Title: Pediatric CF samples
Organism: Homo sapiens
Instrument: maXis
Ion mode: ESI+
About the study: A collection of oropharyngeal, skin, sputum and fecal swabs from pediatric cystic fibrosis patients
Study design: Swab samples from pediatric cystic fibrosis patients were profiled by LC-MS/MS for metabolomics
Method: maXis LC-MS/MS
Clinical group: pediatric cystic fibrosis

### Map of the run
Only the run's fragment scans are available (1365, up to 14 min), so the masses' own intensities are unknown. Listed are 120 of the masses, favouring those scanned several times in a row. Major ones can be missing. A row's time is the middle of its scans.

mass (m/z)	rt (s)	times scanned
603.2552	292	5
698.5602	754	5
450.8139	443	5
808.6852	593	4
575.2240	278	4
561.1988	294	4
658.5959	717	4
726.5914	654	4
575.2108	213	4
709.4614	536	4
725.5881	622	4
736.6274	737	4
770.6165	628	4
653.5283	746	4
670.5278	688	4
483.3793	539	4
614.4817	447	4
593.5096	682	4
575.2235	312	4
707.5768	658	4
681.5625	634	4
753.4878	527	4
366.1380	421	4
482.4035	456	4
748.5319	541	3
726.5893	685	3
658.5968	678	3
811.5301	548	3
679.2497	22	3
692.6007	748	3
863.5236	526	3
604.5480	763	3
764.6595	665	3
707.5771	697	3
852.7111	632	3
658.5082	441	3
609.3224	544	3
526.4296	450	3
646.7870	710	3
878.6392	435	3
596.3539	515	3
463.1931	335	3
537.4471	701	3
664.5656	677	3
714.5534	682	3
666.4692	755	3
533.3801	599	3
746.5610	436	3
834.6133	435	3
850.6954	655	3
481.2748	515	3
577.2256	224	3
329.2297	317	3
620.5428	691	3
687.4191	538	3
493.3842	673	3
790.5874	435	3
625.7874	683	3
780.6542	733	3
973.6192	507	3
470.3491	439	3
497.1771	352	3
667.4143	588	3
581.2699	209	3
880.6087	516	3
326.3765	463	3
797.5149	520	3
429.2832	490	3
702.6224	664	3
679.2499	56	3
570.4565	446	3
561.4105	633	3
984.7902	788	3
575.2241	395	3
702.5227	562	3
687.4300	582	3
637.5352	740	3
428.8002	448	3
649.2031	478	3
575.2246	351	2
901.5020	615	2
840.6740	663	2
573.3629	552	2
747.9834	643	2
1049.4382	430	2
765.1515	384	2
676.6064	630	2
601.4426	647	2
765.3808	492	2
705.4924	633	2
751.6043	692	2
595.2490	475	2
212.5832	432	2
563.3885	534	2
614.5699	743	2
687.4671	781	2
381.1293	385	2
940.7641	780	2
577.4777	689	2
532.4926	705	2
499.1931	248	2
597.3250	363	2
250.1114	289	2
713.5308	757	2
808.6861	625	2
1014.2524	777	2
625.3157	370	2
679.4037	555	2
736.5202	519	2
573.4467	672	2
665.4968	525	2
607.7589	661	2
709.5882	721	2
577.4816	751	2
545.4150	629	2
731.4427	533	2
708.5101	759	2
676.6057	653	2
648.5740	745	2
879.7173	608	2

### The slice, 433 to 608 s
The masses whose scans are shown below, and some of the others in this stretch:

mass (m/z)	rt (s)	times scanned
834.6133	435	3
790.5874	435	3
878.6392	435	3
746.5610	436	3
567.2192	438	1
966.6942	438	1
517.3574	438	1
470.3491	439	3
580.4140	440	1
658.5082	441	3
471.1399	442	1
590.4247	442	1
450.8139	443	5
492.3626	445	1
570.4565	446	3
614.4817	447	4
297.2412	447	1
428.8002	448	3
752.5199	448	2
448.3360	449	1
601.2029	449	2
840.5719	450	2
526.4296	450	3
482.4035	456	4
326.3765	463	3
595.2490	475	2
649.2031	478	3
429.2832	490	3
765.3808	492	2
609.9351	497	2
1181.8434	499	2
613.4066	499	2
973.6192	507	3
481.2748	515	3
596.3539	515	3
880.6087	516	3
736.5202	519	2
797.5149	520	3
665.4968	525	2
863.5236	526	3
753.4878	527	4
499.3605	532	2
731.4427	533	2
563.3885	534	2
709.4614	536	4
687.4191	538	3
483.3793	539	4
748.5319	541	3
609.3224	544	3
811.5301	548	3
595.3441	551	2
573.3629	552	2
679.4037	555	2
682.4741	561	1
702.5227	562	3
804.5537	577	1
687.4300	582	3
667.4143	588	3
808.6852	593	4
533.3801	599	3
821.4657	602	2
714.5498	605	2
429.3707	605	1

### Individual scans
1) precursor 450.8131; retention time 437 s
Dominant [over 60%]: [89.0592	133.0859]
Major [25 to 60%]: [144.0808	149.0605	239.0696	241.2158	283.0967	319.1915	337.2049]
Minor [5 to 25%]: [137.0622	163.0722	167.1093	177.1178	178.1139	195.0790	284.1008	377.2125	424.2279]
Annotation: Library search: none. Formula: undetermined. By mass alone: 144.0808 C10H10N+, 133.0859 C6H13O3+, 89.0592 C4H9O2+. Possible markers: 133.0859 (polyethylene glycol unit), 89.0592 (polyethylene glycol unit).

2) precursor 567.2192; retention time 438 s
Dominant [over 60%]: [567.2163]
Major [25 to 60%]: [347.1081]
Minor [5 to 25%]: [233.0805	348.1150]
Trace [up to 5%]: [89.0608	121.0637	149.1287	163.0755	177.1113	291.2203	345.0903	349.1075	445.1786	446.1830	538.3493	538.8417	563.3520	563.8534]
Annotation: Tentative composition C29H36NaO10+. A better scan would help confirm this. (p = 0.82).
Peaks: 121.0637 C8H9O+ | 163.0755 C10H11O2+ | 177.1113 C8H17O4+ | 233.0805 C13H13O4+ | 347.1081 C16H20NaO7+ | 349.1075 C21H17O5+ | 567.2163 C29H36NaO10+ precursor

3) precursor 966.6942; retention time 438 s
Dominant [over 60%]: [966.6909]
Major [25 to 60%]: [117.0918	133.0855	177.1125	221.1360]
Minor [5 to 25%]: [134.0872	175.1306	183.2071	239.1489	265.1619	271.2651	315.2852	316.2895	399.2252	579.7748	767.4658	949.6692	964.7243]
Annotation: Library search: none. Formula: undetermined. Neutral losses: NH3 to 949.6692. By mass alone: 133.0855 C6H13O3+. Possible markers: 133.0855 (polyethylene glycol unit).

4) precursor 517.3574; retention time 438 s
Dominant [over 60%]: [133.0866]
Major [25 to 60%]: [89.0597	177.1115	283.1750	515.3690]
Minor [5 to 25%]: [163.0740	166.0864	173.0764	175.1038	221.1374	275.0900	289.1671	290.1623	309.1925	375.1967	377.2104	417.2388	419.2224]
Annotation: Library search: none. Formula: undetermined. By mass alone: 166.0864 C9H12NO2+, 89.0597 C4H9O2+. Possible markers: 89.0597 (polyethylene glycol unit).

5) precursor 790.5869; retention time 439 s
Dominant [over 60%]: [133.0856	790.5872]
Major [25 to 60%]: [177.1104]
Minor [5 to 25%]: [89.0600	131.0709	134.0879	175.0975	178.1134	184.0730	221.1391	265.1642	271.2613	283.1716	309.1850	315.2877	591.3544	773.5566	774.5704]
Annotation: Tentative composition C39H84NO14+. (p = 0.67).
Possible structures for C39H80O14 [M+NH4]+ (probability): CCCCCCCCCCCCCOCCOCCOCCOCCOCCOCCOCCOCCOCCOCCOCCOCCOCCO (22%) | CC(C)CCCCCCCCCCOCCOCCOCCOCCOCCOCCOCCOCCOCCOCCOCCOCCOCCO (4%) | something else (74%)
Peaks: 89.0600 C4H9O2+ | 133.0856 C6H13O3+ | 265.1642 C12H25O6+ | 271.2613 C17H35O2+ | 309.1850 C21H25O2+ | 315.2877 C19H39O3+ | 591.3544 C26H55O14+ loss of C13H29N | 773.5566 C39H81O14+ loss of NH3 | 790.5872 C39H84NO14+ precursor

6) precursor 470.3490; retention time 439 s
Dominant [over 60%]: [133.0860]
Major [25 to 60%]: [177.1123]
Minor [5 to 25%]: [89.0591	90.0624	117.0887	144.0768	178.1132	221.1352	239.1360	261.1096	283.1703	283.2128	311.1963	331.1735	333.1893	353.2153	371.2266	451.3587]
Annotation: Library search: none. Formula: undetermined. By mass alone: 133.0860 C6H13O3+, 89.0591 C4H9O2+. Possible markers: 133.0860 (polyethylene glycol unit), 89.0591 (polyethylene glycol unit).

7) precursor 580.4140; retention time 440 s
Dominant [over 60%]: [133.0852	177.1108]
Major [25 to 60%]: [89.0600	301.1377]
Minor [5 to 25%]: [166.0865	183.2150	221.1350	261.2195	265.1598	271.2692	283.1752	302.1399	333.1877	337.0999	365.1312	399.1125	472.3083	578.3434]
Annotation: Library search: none. Formula: undetermined. By mass alone: 166.0865 C9H12NO2+, 89.0600 C4H9O2+. Possible markers: 89.0600 (polyethylene glycol unit).

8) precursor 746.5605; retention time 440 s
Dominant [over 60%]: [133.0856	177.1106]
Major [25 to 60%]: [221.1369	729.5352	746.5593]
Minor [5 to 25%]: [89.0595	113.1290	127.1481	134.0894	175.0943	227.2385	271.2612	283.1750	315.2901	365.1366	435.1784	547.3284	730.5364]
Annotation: Tentative composition C37H80NO13+. (p = 0.53).
Possible structures for C37H76O13 [M+NH4]+ (probability): CCCCCCCCCCCCCOCCOCCOCCOCCOCCOCCOCCOCCOCCOCCOCCOCCO (28%) | CC(C)CCCCCCCCCCOCCOCCOCCOCCOCCOCCOCCOCCOCCOCCOCCOCCO (4%) | CCCCCCC(CCCCC)COCCOCCOCCOCCOCCOCCOCCOCCOCCOCCOCCOCCO (3%) | something else (65%)
Peaks: 89.0595 C4H9O2+ | 127.1481 C9H19+ | 133.0856 C6H13O3+ | 221.1369 C10H21O5+ | 271.2612 C17H35O2+ | 283.1750 C12H27O7+ | 315.2901 C19H39O3+ | 547.3284 C24H51O13+ loss of C13H29N | 729.5352 C37H77O13+ loss of NH3 | 746.5593 C37H80NO13+ precursor

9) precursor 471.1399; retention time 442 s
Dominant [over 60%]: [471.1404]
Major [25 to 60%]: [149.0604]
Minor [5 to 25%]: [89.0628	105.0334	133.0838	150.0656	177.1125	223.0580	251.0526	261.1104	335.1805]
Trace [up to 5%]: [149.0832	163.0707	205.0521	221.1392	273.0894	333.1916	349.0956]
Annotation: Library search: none. Formula: undetermined.

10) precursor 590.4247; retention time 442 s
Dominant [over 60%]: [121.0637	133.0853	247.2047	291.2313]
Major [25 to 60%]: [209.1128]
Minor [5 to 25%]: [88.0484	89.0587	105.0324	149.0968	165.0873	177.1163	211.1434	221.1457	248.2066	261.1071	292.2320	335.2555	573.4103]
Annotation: Tentatively CCCCCCCCCc1ccc(OCCOCCOCCOCCOCCOCCOCCOCCO)cc1 (C31H56O9, [M+NH4]+). A better scan would help confirm this. (p = 0.66).
Possible structures for C31H56O9 [M+NH4]+ (probability): CCCCCCCCCc1ccc(OCCOCCOCCOCCOCCOCCOCCOCCO)cc1 (66%) | something else (34%)
Peaks: 105.0324 C7H5O+ | 121.0637 C8H9O+ | 247.2047 C17H27O+ | 291.2313 C19H31O2+

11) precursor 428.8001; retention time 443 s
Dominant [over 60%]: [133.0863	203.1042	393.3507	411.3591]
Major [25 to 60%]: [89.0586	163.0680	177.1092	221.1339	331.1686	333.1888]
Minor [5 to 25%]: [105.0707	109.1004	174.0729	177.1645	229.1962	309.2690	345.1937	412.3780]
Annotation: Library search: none. Formula: undetermined. By mass alone: 133.0863 C6H13O3+, 109.1004 C8H13+, 89.0586 C4H9O2+. Possible markers: 133.0863 (polyethylene glycol unit), 89.0586 (polyethylene glycol unit).

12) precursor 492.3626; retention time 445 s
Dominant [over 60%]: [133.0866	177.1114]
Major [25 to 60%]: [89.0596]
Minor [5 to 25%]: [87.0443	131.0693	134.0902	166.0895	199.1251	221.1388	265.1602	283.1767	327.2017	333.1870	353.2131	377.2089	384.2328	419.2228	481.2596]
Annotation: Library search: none. Formula: undetermined. By mass alone: 89.0596 C4H9O2+, 87.0443 C4H7O2+. Possible markers: 89.0596 (polyethylene glycol unit).

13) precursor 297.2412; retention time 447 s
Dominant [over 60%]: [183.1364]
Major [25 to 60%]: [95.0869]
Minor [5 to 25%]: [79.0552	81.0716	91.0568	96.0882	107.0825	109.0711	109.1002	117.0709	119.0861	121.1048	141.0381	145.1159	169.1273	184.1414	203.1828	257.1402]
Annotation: Tentative composition C18H33O3+.

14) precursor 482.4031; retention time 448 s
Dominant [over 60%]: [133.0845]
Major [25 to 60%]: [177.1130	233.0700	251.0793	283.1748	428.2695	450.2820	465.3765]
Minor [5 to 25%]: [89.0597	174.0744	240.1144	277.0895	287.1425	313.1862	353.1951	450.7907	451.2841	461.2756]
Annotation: Composition C25H56NO7+; not identified further. A better scan would help confirm this.

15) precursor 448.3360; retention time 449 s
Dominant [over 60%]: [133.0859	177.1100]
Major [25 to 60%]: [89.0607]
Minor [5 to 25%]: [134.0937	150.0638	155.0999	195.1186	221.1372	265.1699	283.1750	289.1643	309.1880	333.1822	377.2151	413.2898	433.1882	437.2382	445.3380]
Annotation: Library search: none. Formula: undetermined. By mass alone: 133.0859 C6H13O3+. Possible markers: 133.0859 (polyethylene glycol unit).

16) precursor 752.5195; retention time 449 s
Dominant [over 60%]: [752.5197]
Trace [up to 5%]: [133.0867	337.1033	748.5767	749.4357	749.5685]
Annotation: Tentative composition C42H75NO8P+. A better scan would help confirm this.

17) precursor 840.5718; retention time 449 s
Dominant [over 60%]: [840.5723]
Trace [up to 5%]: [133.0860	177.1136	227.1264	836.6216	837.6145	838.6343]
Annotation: Tentative composition C46H83NO10P+. A better scan would help confirm this.

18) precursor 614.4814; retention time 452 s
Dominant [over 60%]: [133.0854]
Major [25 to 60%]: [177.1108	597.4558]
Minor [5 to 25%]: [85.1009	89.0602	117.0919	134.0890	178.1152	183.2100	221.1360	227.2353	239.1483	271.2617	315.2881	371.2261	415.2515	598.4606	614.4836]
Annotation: [M+NH4]+ of C31H64O10; a weak lead is CCCCCCCCCCCCCOCCOCCOCCOCCOCCOCCOCCOCCOCCO or something close to it. (p = 0.51). Class: Organooxygen compounds.
Possible structures for C31H64O10 [M+NH4]+ (probability): CCCCCCCCCCCCCOCCOCCOCCOCCOCCOCCOCCOCCOCCO (37%) | CC(C)CCCCCCCCCCOCCOCCOCCOCCOCCOCCOCCOCCOCCO (6%) | CCCCCCCCCCC(C)COCCOCCOCCOCCOCCOCCOCCOCCOCCO (4%) | something else (53%)
Peaks: 85.1009 C6H13+ | 89.0602 C4H9O2+ | 133.0854 C6H13O3+ | 177.1108 C8H17O4+ | 183.2100 C13H27+ | 227.2353 C15H31O+ | 239.1483 C10H23O6+ | 271.2617 C17H35O2+ | 315.2881 C19H39O3+ | 371.2261 C16H35O9+ | 415.2515 C18H39O10+ loss of C13H29N | 597.4558 C31H65O10+ loss of NH3 | 614.4836 C31H68NO10+ precursor

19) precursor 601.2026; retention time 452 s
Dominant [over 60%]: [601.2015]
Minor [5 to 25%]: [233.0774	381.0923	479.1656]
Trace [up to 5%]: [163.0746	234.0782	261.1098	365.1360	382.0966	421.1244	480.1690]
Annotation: Tentative composition C32H34NaO10+. A better scan would help confirm this. (p = 0.80).
Peaks: 163.0746 C10H11O2+ | 233.0774 C11H14NaO4+ | 261.1098 C13H18NaO4+ | 381.0923 C19H18NaO7+ | 421.1244 C22H22NaO7+ loss of C10H12O3 | 479.1656 C25H28NaO8+ loss of C7H6O2 | 601.2015 C32H34NaO10+ precursor

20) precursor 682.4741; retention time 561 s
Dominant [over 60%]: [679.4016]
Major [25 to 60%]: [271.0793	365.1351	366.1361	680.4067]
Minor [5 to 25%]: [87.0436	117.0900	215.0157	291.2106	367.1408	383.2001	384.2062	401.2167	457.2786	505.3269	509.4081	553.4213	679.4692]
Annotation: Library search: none. Formula: undetermined. By mass alone: 87.0436 C4H7O2+.

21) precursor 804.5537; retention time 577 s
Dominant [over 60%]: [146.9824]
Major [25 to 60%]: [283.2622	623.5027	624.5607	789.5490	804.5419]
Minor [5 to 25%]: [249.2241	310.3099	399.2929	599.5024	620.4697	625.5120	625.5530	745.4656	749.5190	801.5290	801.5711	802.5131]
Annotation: Tentative composition C46H79NO8P+. A better scan would help confirm this.

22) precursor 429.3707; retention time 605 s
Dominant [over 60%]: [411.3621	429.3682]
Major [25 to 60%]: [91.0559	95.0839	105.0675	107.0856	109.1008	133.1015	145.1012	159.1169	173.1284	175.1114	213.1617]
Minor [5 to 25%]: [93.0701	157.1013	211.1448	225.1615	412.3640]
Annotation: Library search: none. Formula: undetermined. By mass alone: 159.1169 C12H15+, 157.1013 C12H13+, 145.1012 C11H13+, 133.1015 C10H13+, 109.1008 C8H13+, 107.0856 C8H11+, 93.0701 C7H9+.

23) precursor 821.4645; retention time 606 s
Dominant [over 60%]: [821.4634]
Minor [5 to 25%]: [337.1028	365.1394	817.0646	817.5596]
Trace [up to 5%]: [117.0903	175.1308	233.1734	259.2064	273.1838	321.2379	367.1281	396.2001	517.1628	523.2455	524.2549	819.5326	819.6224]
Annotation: Tentative composition C42H70NaO14+. A better scan would help confirm this.

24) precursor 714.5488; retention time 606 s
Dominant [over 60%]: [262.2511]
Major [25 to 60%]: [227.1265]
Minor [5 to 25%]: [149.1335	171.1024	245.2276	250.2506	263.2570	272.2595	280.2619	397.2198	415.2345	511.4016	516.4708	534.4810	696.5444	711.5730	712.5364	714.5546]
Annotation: Tentative composition C40H76NO9+. A better scan would help confirm this.

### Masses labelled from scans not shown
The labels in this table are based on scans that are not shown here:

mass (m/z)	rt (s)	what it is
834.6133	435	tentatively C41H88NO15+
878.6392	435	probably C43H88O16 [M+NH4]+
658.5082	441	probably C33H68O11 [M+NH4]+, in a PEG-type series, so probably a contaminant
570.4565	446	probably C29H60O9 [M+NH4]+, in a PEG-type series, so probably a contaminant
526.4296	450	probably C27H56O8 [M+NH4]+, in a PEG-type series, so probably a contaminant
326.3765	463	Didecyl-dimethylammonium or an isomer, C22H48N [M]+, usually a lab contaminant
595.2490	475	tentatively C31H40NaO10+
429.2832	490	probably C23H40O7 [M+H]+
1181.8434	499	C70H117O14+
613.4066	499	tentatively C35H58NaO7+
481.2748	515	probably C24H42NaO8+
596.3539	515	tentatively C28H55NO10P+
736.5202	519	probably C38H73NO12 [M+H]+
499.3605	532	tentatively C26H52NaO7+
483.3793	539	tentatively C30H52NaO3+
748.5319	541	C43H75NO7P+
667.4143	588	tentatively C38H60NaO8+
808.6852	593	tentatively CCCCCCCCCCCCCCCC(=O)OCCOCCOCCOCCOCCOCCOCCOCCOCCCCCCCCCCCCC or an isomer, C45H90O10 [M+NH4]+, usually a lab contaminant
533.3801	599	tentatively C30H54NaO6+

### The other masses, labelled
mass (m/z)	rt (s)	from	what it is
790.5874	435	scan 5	tentatively C39H84NO14+
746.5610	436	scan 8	tentatively C37H80NO13+
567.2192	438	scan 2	tentatively C29H36NaO10+
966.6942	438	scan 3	not assigned
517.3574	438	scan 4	not assigned
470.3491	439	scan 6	not assigned
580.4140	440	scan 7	not assigned
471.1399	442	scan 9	not assigned
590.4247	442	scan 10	tentatively CCCCCCCCCc1ccc(OCCOCCOCCOCCOCCOCCOCCOCCO)cc1, C31H56O9 [M+NH4]+, usually a lab contaminant
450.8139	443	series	probably an ethoxylated polymer, in a series 44.026 Da apart in neutral mass
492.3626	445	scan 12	not assigned
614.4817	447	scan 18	tentatively CCCCCCCCCCCCCOCCOCCOCCOCCOCCOCCOCCOCCOCCO or an isomer, C31H64O10 [M+NH4]+, usually a lab contaminant
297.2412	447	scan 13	tentatively C18H33O3+
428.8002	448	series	probably an ethoxylated polymer, in a series 44.026 Da apart in neutral mass
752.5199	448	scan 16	tentatively C42H75NO8P+
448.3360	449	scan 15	not assigned
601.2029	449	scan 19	tentatively C32H34NaO10+
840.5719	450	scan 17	tentatively C46H83NO10P+
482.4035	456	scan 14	probably C25H56NO7+, in a PEG-type series, so probably a contaminant
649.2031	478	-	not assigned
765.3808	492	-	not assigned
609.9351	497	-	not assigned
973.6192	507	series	probably an ethoxylated polymer, in a series 44.026 Da apart in neutral mass
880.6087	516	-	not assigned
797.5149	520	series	probably an ethoxylated polymer, in a series 44.026 Da apart in neutral mass
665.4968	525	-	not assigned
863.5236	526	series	probably an ethoxylated polymer, in a series 44.026 Da apart in neutral mass
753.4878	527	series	probably an ethoxylated polymer, in a series 44.026 Da apart in neutral mass
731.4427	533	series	probably an ethoxylated polymer, in a series 44.026 Da apart in neutral mass
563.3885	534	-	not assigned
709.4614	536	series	probably an ethoxylated polymer, in a series 44.026 Da apart in neutral mass
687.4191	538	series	probably an ethoxylated polymer, in a series 44.026 Da apart in neutral mass
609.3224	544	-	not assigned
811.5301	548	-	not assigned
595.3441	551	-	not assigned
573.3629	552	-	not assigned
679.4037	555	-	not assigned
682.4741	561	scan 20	not assigned
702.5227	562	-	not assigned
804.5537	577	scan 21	tentatively C46H79NO8P+
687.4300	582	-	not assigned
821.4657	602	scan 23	tentatively C42H70NaO14+
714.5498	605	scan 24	tentatively C40H76NO9+
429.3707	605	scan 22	not assigned